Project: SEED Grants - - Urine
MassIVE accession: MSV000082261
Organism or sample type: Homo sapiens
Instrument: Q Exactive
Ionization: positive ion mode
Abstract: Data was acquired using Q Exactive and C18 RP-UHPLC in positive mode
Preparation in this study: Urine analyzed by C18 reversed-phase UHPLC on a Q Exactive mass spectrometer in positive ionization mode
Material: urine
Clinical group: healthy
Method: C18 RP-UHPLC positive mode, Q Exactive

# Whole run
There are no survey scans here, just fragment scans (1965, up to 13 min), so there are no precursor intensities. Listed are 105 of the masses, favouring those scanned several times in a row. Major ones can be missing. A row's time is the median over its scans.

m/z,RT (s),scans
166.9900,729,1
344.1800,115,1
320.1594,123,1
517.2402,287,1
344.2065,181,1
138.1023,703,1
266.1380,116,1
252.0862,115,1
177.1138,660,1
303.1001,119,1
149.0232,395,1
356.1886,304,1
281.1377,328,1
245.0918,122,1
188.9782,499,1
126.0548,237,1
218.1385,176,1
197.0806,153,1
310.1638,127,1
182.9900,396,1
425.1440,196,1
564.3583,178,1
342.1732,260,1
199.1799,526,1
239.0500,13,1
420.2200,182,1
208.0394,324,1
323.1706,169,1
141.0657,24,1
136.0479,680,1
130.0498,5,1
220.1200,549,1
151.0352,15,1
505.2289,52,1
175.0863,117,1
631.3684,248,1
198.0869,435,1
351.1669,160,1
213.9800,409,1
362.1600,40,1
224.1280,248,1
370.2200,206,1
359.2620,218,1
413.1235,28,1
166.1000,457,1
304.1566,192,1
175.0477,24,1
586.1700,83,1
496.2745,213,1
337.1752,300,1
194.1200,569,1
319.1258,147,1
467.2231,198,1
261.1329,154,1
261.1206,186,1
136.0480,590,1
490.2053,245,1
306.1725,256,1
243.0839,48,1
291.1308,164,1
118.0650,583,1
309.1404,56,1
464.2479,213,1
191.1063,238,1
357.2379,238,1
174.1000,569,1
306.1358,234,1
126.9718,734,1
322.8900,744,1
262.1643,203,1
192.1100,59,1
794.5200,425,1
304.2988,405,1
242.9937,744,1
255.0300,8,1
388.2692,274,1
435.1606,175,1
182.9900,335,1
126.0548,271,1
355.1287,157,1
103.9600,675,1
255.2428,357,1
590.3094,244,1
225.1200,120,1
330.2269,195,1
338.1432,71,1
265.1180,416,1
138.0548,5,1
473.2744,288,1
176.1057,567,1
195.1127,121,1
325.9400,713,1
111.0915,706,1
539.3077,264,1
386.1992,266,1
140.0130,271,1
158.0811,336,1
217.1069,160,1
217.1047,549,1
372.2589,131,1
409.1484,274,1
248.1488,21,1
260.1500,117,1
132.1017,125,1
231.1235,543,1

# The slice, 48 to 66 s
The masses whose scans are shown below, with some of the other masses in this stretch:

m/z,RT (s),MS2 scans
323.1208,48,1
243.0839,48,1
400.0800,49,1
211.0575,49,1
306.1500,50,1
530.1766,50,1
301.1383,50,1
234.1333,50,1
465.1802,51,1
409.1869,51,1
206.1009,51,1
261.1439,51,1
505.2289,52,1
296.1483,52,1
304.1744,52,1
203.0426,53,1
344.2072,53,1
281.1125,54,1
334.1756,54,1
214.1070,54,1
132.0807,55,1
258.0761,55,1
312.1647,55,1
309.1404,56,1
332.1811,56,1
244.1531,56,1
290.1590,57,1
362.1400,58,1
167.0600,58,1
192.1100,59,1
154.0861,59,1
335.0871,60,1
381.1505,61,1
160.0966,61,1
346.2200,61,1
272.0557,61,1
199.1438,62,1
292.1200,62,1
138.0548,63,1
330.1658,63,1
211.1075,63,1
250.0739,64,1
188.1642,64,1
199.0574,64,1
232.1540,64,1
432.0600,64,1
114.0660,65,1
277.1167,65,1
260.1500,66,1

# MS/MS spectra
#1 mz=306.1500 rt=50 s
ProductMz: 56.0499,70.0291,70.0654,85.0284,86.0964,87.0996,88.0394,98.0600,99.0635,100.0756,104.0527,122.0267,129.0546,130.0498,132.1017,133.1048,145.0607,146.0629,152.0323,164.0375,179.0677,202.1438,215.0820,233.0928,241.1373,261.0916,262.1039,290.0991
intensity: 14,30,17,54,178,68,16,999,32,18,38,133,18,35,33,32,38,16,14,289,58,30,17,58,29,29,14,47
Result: By mass alone: 98.0600 C5H8NO+, 86.0964 C5H12N+, 85.0284 C4H5O2+.

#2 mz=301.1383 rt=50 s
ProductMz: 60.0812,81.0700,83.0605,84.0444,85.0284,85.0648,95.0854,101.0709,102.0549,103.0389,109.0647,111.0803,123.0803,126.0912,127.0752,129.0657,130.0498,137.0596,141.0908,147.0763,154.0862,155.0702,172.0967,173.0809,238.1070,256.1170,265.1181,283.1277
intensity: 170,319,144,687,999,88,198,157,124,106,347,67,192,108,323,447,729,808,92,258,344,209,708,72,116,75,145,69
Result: The ion is C13H21N2O6+. Likely class: Carboxylic acids and derivatives.
Assigned peaks:
- 283.1277 C13H19N2O5+ (H2O lost)
- 265.1181 C13H17N2O4+ (2 H2O lost)
- 256.1170 C12H18NO5+ (CH3NO lost)
- 238.1070 C12H16NO4+ (CH5NO2 lost)
- 173.0809 C8H13O4+
- 172.0967 C8H14NO3+
- 155.0702 C8H11O3+
- 154.0862 C8H12NO2+
- 147.0763 C5H11N2O3+
- 141.0908 C8H13O2+
- 137.0596 C8H9O2+
- 130.0498 C5H8NO3+
- 129.0657 C5H9N2O2+
- 127.0752 C7H11O2+
- 126.0912 C7H12NO+
- 123.0803 C8H11O+
- 111.0803 C7H11O+
- 109.0647 C7H9O+
- 103.0389 C4H7O3+
- 102.0549 C4H8NO2+
- 101.0709 C4H9N2O+
- 95.0854 C7H11+
- 85.0648 C5H9O+
- 85.0284 C4H5O2+
- 84.0444 C4H6NO+
- 83.0605 C4H7N2+
- 81.0700 C6H9+
- 60.0812 C3H10N+

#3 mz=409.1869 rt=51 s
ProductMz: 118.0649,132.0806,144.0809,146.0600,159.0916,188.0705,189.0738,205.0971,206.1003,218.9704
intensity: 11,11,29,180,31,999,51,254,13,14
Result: The ion is C22H25N4O4+. Likely class: Indoles and derivatives.
Assigned peaks:
- 205.0971 C11H13N2O2+
- 188.0705 C11H10NO2+
- 146.0600 C9H8NO+

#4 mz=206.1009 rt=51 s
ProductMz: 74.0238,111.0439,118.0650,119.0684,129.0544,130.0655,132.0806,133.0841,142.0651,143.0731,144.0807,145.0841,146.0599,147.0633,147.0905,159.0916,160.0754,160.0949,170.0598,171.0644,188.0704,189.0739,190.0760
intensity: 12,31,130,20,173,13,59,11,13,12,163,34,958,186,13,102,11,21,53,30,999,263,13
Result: Ion formula probably C8H16NO5+. A better scan would help confirm this. Much of the strong signal is not assigned to this ion.

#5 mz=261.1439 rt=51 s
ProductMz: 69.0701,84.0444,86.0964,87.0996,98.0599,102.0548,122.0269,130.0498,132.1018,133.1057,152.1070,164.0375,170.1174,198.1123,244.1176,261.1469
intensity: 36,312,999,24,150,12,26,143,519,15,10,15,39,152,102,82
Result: [M+H]+ of gamma-Glutamylleucine (C11H20N2O5); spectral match. CC(C)CC(N=C(O)CCC(N)C(=O)O)C(=O)O Regioisomers cannot be ruled out by MS2. Compound class: Organic acids and derivatives > Carboxylic acids and derivatives.
Assigned peaks:
- 261.1469 C11H21N2O5+ precursor
- 244.1176 C11H18NO5+ (NH3 lost)
- 198.1123 C10H16NO3+ (CH5NO2 lost)
- 170.1174 C9H16NO2+ (C2H5NO3 lost)
- 152.1070 C9H14NO+
- 132.1018 C6H14NO2+
- 130.0498 C5H8NO3+
- 102.0548 C4H8NO2+
- 86.0964 C5H12N+
- 84.0444 C4H6NO+

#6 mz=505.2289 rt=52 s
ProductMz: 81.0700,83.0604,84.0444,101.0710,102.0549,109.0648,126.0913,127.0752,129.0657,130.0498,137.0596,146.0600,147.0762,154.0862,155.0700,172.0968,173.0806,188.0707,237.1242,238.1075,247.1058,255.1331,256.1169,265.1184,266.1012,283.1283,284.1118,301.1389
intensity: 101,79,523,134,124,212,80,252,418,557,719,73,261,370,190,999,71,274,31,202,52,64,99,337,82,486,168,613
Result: C24H33N4O8+; most likely C24H32N4O8 as [M+H]+. No structure assigned. Likely class: Carboxylic acids and derivatives.
Assigned peaks:
- 301.1389 C13H21N2O6+
- 284.1118 C13H18NO6+
- 283.1283 C13H19N2O5+
- 266.1012 C13H16NO5+
- 265.1184 C13H17N2O4+
- 256.1169 C12H18NO5+
- 255.1331 C12H19N2O4+
- 238.1075 C12H16NO4+
- 188.0707 C11H10NO2+
- 173.0806 C8H13O4+
- 172.0968 C8H14NO3+
- 155.0700 C8H11O3+
- 154.0862 C8H12NO2+
- 147.0762 C5H11N2O3+
- 146.0600 C9H8NO+
- 137.0596 C8H9O2+
- 130.0498 C5H8NO3+
- 129.0657 C5H9N2O2+
- 127.0752 C7H11O2+
- 126.0913 C7H12NO+
- 109.0648 C7H9O+
- 102.0549 C4H8NO2+
- 101.0710 C4H9N2O+
- 84.0444 C4H6NO+
- 83.0604 C4H7N2+
- 81.0700 C6H9+

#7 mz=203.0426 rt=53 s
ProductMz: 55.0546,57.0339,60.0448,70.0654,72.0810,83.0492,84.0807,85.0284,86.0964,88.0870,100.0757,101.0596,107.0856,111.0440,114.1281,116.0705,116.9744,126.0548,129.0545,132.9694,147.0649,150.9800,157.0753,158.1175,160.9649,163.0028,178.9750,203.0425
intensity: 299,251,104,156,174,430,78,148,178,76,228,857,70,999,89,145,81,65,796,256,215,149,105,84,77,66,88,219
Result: Ion formula probably C8H8N2NaO3+. This ion alone may not settle the call.
Assigned peaks:
- 203.0425 C8H8N2NaO3+ precursor
- 129.0545 C7H8NNa+•
- 126.0548 C6H8NO2+ (C2NNaO lost)
- 111.0440 C6H7O2+ (C2HN2NaO lost)
- 85.0284 C4H5O2+
- 83.0492 C5H7O+
- 60.0448 C2H6NO+
- 57.0339 C3H5O+
- 55.0546 C4H7+

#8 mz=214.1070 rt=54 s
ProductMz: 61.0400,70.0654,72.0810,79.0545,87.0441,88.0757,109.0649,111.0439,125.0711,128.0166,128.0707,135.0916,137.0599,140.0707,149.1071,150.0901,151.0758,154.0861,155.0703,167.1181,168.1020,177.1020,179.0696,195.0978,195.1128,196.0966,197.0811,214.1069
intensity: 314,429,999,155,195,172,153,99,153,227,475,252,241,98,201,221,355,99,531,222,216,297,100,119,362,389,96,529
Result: C10H16NO4+; most likely C10H15NO4 as [M+H]+. No structure assigned.
Assigned peaks:
- 214.1069 C10H16NO4+ precursor
- 197.0811 C10H13O4+ (NH3 lost)
- 196.0966 C10H14NO3+ (H2O lost)
- 179.0696 C10H11O3+ (H2O + NH3 lost)
- 168.1020 C9H14NO2+ (CH2O2 lost)
- 155.0703 C8H11O3+ (C2H5NO lost)
- 154.0861 C8H12NO2+ (C2H4O2 lost)
- 151.0758 C9H11O2+ (CH5NO2 lost)
- 140.0707 C7H10NO2+ (C3H6O2 lost)
- 137.0599 C8H9O2+ (C2H7NO2 lost)
- 128.0707 C6H10NO2+ (C4H6O2 lost)
- 111.0439 C6H7O2+
- 109.0649 C7H9O+
- 88.0757 C4H10NO+
- 87.0441 C4H7O2+
- 79.0545 C6H7+
- 72.0810 C4H10N+
- 70.0654 C4H8N+

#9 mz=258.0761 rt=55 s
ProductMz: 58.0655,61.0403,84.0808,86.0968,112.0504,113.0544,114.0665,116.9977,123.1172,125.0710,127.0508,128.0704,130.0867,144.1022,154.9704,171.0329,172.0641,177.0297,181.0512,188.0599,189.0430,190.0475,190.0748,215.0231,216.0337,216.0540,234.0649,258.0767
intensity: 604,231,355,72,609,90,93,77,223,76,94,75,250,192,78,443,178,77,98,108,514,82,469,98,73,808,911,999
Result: C9H17NNaO4S+; most likely C9H17NO4S as [M+Na]+. No structure assigned. Likely class: Carboxylic acids and derivatives. This ion alone may not settle the call.
Assigned peaks:
- 258.0767 C9H17NNaO4S+ precursor
- 144.1022 C7H14NO2+
- 130.0867 C6H12NO2+
- 128.0704 C6H10NO2+
- 123.1172 C9H15+
- 116.9977 C2H6NaO2S+
- 86.0968 C5H12N+
- 84.0808 C5H10N+
- 58.0655 C3H8N+

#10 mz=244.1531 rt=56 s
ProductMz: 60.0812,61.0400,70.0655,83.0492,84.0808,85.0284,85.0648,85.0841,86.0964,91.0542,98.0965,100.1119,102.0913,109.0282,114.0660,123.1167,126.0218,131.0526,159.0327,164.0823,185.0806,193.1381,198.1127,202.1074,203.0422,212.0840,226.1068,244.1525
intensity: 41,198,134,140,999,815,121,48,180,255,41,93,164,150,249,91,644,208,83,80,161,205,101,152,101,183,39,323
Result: Fragments are those of a acylcarnitine. Mass fits CAR 5:1, C12H21NO4, as [M+H]+.
Assigned peaks:
- 244.1525 C12H22NO4+ precursor
- 202.1074 C9H16NO4+ (C3H6 lost)
- 198.1127 C10H16NO3+ (C2H6O lost)
- 185.0806 C9H13O4+ (C3H9N lost)
- 123.1167 C9H15+
- 109.0282 C6H5O2+
- 102.0913 C5H12NO+
- 100.1119 C6H14N+
- 98.0965 C6H12N+
- 91.0542 C7H7+
- 86.0964 C5H12N+
- 85.0648 C5H9O+
- 85.0284 C4H5O2+
- 84.0808 C5H10N+
- 83.0492 C5H7O+
- 70.0655 C4H8N+
- 60.0812 C3H10N+

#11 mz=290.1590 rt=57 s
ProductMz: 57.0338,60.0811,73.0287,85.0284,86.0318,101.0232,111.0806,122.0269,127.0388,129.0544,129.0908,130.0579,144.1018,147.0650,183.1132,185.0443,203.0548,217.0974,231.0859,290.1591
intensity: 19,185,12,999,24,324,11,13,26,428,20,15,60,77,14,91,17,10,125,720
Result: [M+H]+ of CAR 6:1;O2, C13H23NO6 (rule-based lipid annotation).
Assigned peaks:
- 290.1591 C13H24NO6+ precursor
- 231.0859 C10H15O6+ (C3H9N lost)
- 147.0650 C6H11O4+
- 144.1018 C7H14NO2+
- 129.0544 C6H9O3+
- 101.0232 C4H5O3+
- 85.0284 C4H5O2+
- 60.0811 C3H10N+

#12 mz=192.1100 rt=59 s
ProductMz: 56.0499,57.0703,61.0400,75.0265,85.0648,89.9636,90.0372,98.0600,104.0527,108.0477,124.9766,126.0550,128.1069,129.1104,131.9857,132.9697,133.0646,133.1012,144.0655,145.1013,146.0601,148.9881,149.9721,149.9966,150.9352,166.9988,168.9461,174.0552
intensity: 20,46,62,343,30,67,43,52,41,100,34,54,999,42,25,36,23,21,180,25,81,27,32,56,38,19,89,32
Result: By mass alone: 128.1069 C7H14NO+, 98.0600 C5H8NO+.

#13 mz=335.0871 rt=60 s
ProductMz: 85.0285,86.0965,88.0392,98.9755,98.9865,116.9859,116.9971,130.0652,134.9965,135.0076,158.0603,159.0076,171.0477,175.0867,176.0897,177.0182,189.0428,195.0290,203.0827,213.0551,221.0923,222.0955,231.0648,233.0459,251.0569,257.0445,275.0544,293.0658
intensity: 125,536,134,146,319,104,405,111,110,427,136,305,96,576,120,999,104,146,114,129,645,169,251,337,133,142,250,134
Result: Likely calcium adduct ion: CaC9H19N4O7+.

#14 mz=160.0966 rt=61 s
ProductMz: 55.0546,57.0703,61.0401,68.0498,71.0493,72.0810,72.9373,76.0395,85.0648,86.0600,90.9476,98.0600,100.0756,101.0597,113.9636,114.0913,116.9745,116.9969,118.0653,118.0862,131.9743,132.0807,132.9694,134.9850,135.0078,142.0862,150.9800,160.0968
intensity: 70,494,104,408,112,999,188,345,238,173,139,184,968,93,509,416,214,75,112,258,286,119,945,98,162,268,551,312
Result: C7H14NO3+; most likely C7H13NO3 as [M+H]+. No structure assigned.
Chance of each structure for C7H13NO3 [M+H]+:
- 8% Gly-C5:0, CCCCC(=O)NCC(=O)O
- 4% Isovalerylglycine, CC(C)CC(=O)NCC(=O)O
- 3% 2-methylbutyrylglycine, CCC(C)C(=O)NCC(=O)O
- 85% not listed
Assigned peaks:
- 160.0968 C7H14NO3+ precursor
- 142.0862 C7H12NO2+ (H2O lost)
- 118.0862 C5H12NO2+ (C2H2O lost)
- 114.0913 C6H12NO+ (CH2O2 lost)
- 101.0597 C5H9O2+ (C2H5NO lost)
- 100.0756 C5H10NO+ (C2H4O2 lost)
- 98.0600 C5H8NO+ (C2H6O2 lost)
- 86.0600 C4H8NO+ (C3H6O2 lost)
- 85.0648 C5H9O+ (C2H5NO2 lost)
- 76.0395 C2H6NO2+ (C5H8O lost)
- 72.0810 C4H10N+ (C3H4O3 lost)
- 71.0493 C4H7O+ (C3H7NO2 lost)
- 68.0498 C4H6N+ (C3H8O3 lost)
- 57.0703 C4H9+
- 55.0546 C4H7+

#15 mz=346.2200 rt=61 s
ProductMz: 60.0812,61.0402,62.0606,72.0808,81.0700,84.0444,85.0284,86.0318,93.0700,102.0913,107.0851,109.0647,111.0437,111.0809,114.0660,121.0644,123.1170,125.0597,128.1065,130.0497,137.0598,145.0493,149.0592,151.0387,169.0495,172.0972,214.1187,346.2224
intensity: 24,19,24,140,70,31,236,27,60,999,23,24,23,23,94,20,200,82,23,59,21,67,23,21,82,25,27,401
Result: By mass alone: 130.0497 C5H8NO3+, 125.0597 C7H9O2+, 123.1170 C9H15+, 114.0660 C4H8N3O+, 102.0913 C5H12NO+, 93.0700 C7H9+, 85.0284 C4H5O2+, 81.0700 C6H9+, 72.0808 C4H10N+. Candidate ion formulas, none certain: C21H32NOS+ 0.09.

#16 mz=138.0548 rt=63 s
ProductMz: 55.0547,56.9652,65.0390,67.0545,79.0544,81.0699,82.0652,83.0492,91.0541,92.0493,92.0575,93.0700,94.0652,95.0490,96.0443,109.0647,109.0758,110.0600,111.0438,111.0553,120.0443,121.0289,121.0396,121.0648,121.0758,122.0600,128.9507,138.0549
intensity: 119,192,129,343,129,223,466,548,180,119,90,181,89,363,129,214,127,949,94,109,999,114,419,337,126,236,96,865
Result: The ion is C7H8NO2+.
Assigned peaks:
- 138.0549 C7H8NO2+ precursor
- 121.0289 C7H5O2+ (NH3 lost)
- 120.0443 C7H6NO+ (H2O lost)
- 111.0438 C6H7O2+ (HCN lost)
- 110.0600 C6H8NO+ (CO lost)
- 96.0443 C5H6NO+ (C2H2O lost)
- 95.0490 C6H7O+ (HNCO lost)
- 94.0652 C6H8N+ (CO2 lost)
- 92.0493 C6H6N+ (CH2O2 lost)
- 83.0492 C5H7O+ (C2HNO lost)
- 82.0652 C5H8N+ (C2O2 lost)
- 79.0544 C6H7+ (CHNO2 lost)
- 67.0545 C5H7+ (C2HNO2 lost)
- 65.0390 C5H5+ (C2H3NO2 lost)
- 55.0547 C4H7+ (C3HNO2 lost)

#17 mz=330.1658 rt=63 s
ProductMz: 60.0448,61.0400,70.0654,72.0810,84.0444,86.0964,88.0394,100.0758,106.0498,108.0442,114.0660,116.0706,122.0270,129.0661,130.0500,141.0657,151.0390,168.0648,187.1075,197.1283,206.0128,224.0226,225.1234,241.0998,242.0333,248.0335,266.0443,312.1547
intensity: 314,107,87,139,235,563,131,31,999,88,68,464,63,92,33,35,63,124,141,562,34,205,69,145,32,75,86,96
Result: The ion is C14H24N3O6+.
Assigned peaks:
- 312.1547 C14H22N3O5+ (H2O lost)
- 225.1234 C11H17N2O3+
- 197.1283 C10H17N2O2+
- 187.1075 C8H15N2O3+
- 168.0648 C8H10NO3+
- 151.0390 C8H7O3+
- 129.0661 C5H9N2O2+
- 116.0706 C5H10NO2+
- 114.0660 C4H8N3O+
- 108.0442 C6H6NO+
- 106.0498 C3H8NO3+
- 88.0394 C3H6NO2+
- 86.0964 C5H12N+
- 84.0444 C4H6NO+
- 72.0810 C4H10N+
- 70.0654 C4H8N+
- 60.0448 C2H6NO+

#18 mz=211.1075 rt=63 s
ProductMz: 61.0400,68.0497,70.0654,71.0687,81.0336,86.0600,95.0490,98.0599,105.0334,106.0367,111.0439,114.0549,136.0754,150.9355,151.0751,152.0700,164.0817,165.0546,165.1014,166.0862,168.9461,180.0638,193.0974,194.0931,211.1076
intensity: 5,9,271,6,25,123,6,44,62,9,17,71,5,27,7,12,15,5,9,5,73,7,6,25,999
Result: The ion is C10H15N2O3+. Likely class: Carboxylic acids and derivatives.
Assigned peaks:
- 211.1076 C10H15N2O3+ precursor
- 152.0700 C8H10NO2+ (C2H5NO lost)
- 114.0549 C5H8NO2+ (C5H7NO lost)
- 111.0439 C6H7O2+
- 105.0334 C7H5O+
- 98.0599 C5H8NO+
- 86.0600 C4H8NO+
- 81.0336 C5H5O+
- 70.0654 C4H8N+

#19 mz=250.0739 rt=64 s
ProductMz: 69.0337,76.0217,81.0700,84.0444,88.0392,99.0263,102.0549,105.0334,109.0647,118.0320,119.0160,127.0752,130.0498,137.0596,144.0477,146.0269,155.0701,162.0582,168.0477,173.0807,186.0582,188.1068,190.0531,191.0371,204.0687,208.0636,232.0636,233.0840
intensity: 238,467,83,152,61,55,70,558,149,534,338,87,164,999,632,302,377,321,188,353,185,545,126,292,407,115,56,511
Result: C9H16NO5S+; most likely C9H15NO5S as [M+H]+. No structure assigned. Likely class: Carboxylic acids and derivatives.
Chance of each structure for C9H15NO5S [M+H]+:
- 15% CC(=O)NC(CSCC(C)C(=O)O)C(=O)O
- 10% 3-[(2R)-2-acetamido-2-carboxyethyl]sulfanylbutanoic acid, CC(=O)NC(CSC(C)CC(=O)O)C(=O)O
- 75% not listed
Assigned peaks:
- 232.0636 C9H14NO4S+ (H2O lost)
- 208.0636 C7H14NO4S+ (C2H2O lost)
- 204.0687 C8H14NO3S+ (CH2O2 lost)
- 191.0371 C7H11O4S+ (C2H5NO lost)
- 190.0531 C7H12NO3S+ (C2H4O2 lost)
- 186.0582 C8H12NO2S+ (CH2O2 + H2O lost)
- 173.0807 C8H13O4+ (CH3NOS lost)
- 168.0477 C8H10NOS+
- 162.0582 C6H12NO2S+ (C3H4O3 lost)
- 155.0701 C8H11O3+ (CH5NO2S lost)
- 146.0269 C5H8NO2S+
- 144.0477 C6H10NOS+
- 137.0596 C8H9O2+
- 130.0498 C5H8NO3+
- 127.0752 C7H11O2+
- 119.0160 C4H7O2S+
- 118.0320 C4H8NOS+
- 109.0647 C7H9O+
- 105.0334 C7H5O+
- 102.0549 C4H8NO2+
- 99.0263 C5H7S+
- 88.0392 C3H6NO2+
- 84.0444 C4H6NO+
- 81.0700 C6H9+
- 76.0217 C2H6NS+
- 69.0337 C4H5O+

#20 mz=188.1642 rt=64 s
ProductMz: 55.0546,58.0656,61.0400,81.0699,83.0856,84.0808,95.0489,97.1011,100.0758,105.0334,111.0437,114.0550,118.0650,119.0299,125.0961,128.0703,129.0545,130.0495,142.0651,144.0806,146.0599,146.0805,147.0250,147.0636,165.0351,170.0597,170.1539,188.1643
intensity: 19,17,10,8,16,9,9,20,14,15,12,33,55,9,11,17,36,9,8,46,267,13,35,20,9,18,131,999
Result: C10H22NO2+; most likely C10H21NO2 as [M+H]+. No structure assigned.

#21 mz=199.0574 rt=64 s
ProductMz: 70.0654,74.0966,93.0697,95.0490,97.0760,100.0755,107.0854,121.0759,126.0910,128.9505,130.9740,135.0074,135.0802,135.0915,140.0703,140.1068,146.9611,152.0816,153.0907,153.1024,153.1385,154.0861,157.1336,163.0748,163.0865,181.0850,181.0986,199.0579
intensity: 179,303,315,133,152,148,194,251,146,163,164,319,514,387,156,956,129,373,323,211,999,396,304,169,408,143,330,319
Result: No annotation.

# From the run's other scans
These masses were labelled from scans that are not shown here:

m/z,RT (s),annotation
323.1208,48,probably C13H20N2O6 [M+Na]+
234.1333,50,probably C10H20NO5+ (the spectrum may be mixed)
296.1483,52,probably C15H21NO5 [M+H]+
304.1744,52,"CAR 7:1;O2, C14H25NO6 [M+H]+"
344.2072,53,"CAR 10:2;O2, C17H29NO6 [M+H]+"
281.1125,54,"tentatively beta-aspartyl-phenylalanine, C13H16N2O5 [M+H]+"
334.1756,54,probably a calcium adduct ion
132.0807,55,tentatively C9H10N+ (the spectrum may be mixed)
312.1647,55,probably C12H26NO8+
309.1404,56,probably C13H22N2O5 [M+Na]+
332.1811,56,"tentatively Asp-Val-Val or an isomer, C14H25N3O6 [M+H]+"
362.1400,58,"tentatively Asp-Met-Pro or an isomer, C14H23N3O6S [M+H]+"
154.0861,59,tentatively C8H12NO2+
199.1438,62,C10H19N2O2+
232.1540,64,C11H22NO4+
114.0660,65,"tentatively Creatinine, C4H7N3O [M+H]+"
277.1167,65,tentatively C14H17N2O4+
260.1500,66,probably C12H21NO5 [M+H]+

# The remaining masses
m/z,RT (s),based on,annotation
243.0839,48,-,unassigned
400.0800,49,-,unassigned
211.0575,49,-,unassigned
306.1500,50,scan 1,unassigned
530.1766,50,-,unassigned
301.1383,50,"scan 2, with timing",probably [M+H]+ of the molecule that gives 323.1208 (C13H20N2O6)
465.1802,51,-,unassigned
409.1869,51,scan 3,C22H25N4O4+
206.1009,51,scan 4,tentatively C8H16NO5+ (the spectrum may be mixed)
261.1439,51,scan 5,"putatively gamma-Glutamylleucine or an isomer, C11H20N2O5 [M+H]+"
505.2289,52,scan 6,probably C24H32N4O8 [M+H]+
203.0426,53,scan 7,tentatively C8H8N2NaO3+
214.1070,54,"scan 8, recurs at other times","probably C10H15NO4 [M+H]+ (perhaps background, or a peak's tail)"
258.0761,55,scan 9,probably C9H17NO4S [M+Na]+
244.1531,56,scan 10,"CAR 5:1, C12H21NO4 [M+H]+"
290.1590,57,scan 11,"CAR 6:1;O2, C13H23NO6 [M+H]+"
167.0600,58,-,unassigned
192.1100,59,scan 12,unassigned
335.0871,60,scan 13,probably a calcium adduct ion
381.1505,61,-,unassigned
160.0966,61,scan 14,probably C7H13NO3 [M+H]+
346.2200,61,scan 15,unassigned
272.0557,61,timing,probably [M+Na]+ of the molecule that gives 250.0739 (C9H15NO5S)
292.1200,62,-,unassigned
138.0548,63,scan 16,C7H8NO2+
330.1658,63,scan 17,C14H24N3O6+
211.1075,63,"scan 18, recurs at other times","C10H15N2O3+ (perhaps background, or a peak's tail)"
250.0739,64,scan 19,probably C9H15NO5S [M+H]+
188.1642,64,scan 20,probably C10H21NO2 [M+H]+
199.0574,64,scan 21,unassigned
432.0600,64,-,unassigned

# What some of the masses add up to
- At 48 s, 2 masses probably come from one molecule, C13H20N2O6: 323.1208 [M+Na]+ and 301.1383 [M+H]+.
- At 64 s, 2 masses probably come from one molecule, C9H15NO5S: 250.0739 [M+H]+ and 272.0557 [M+Na]+.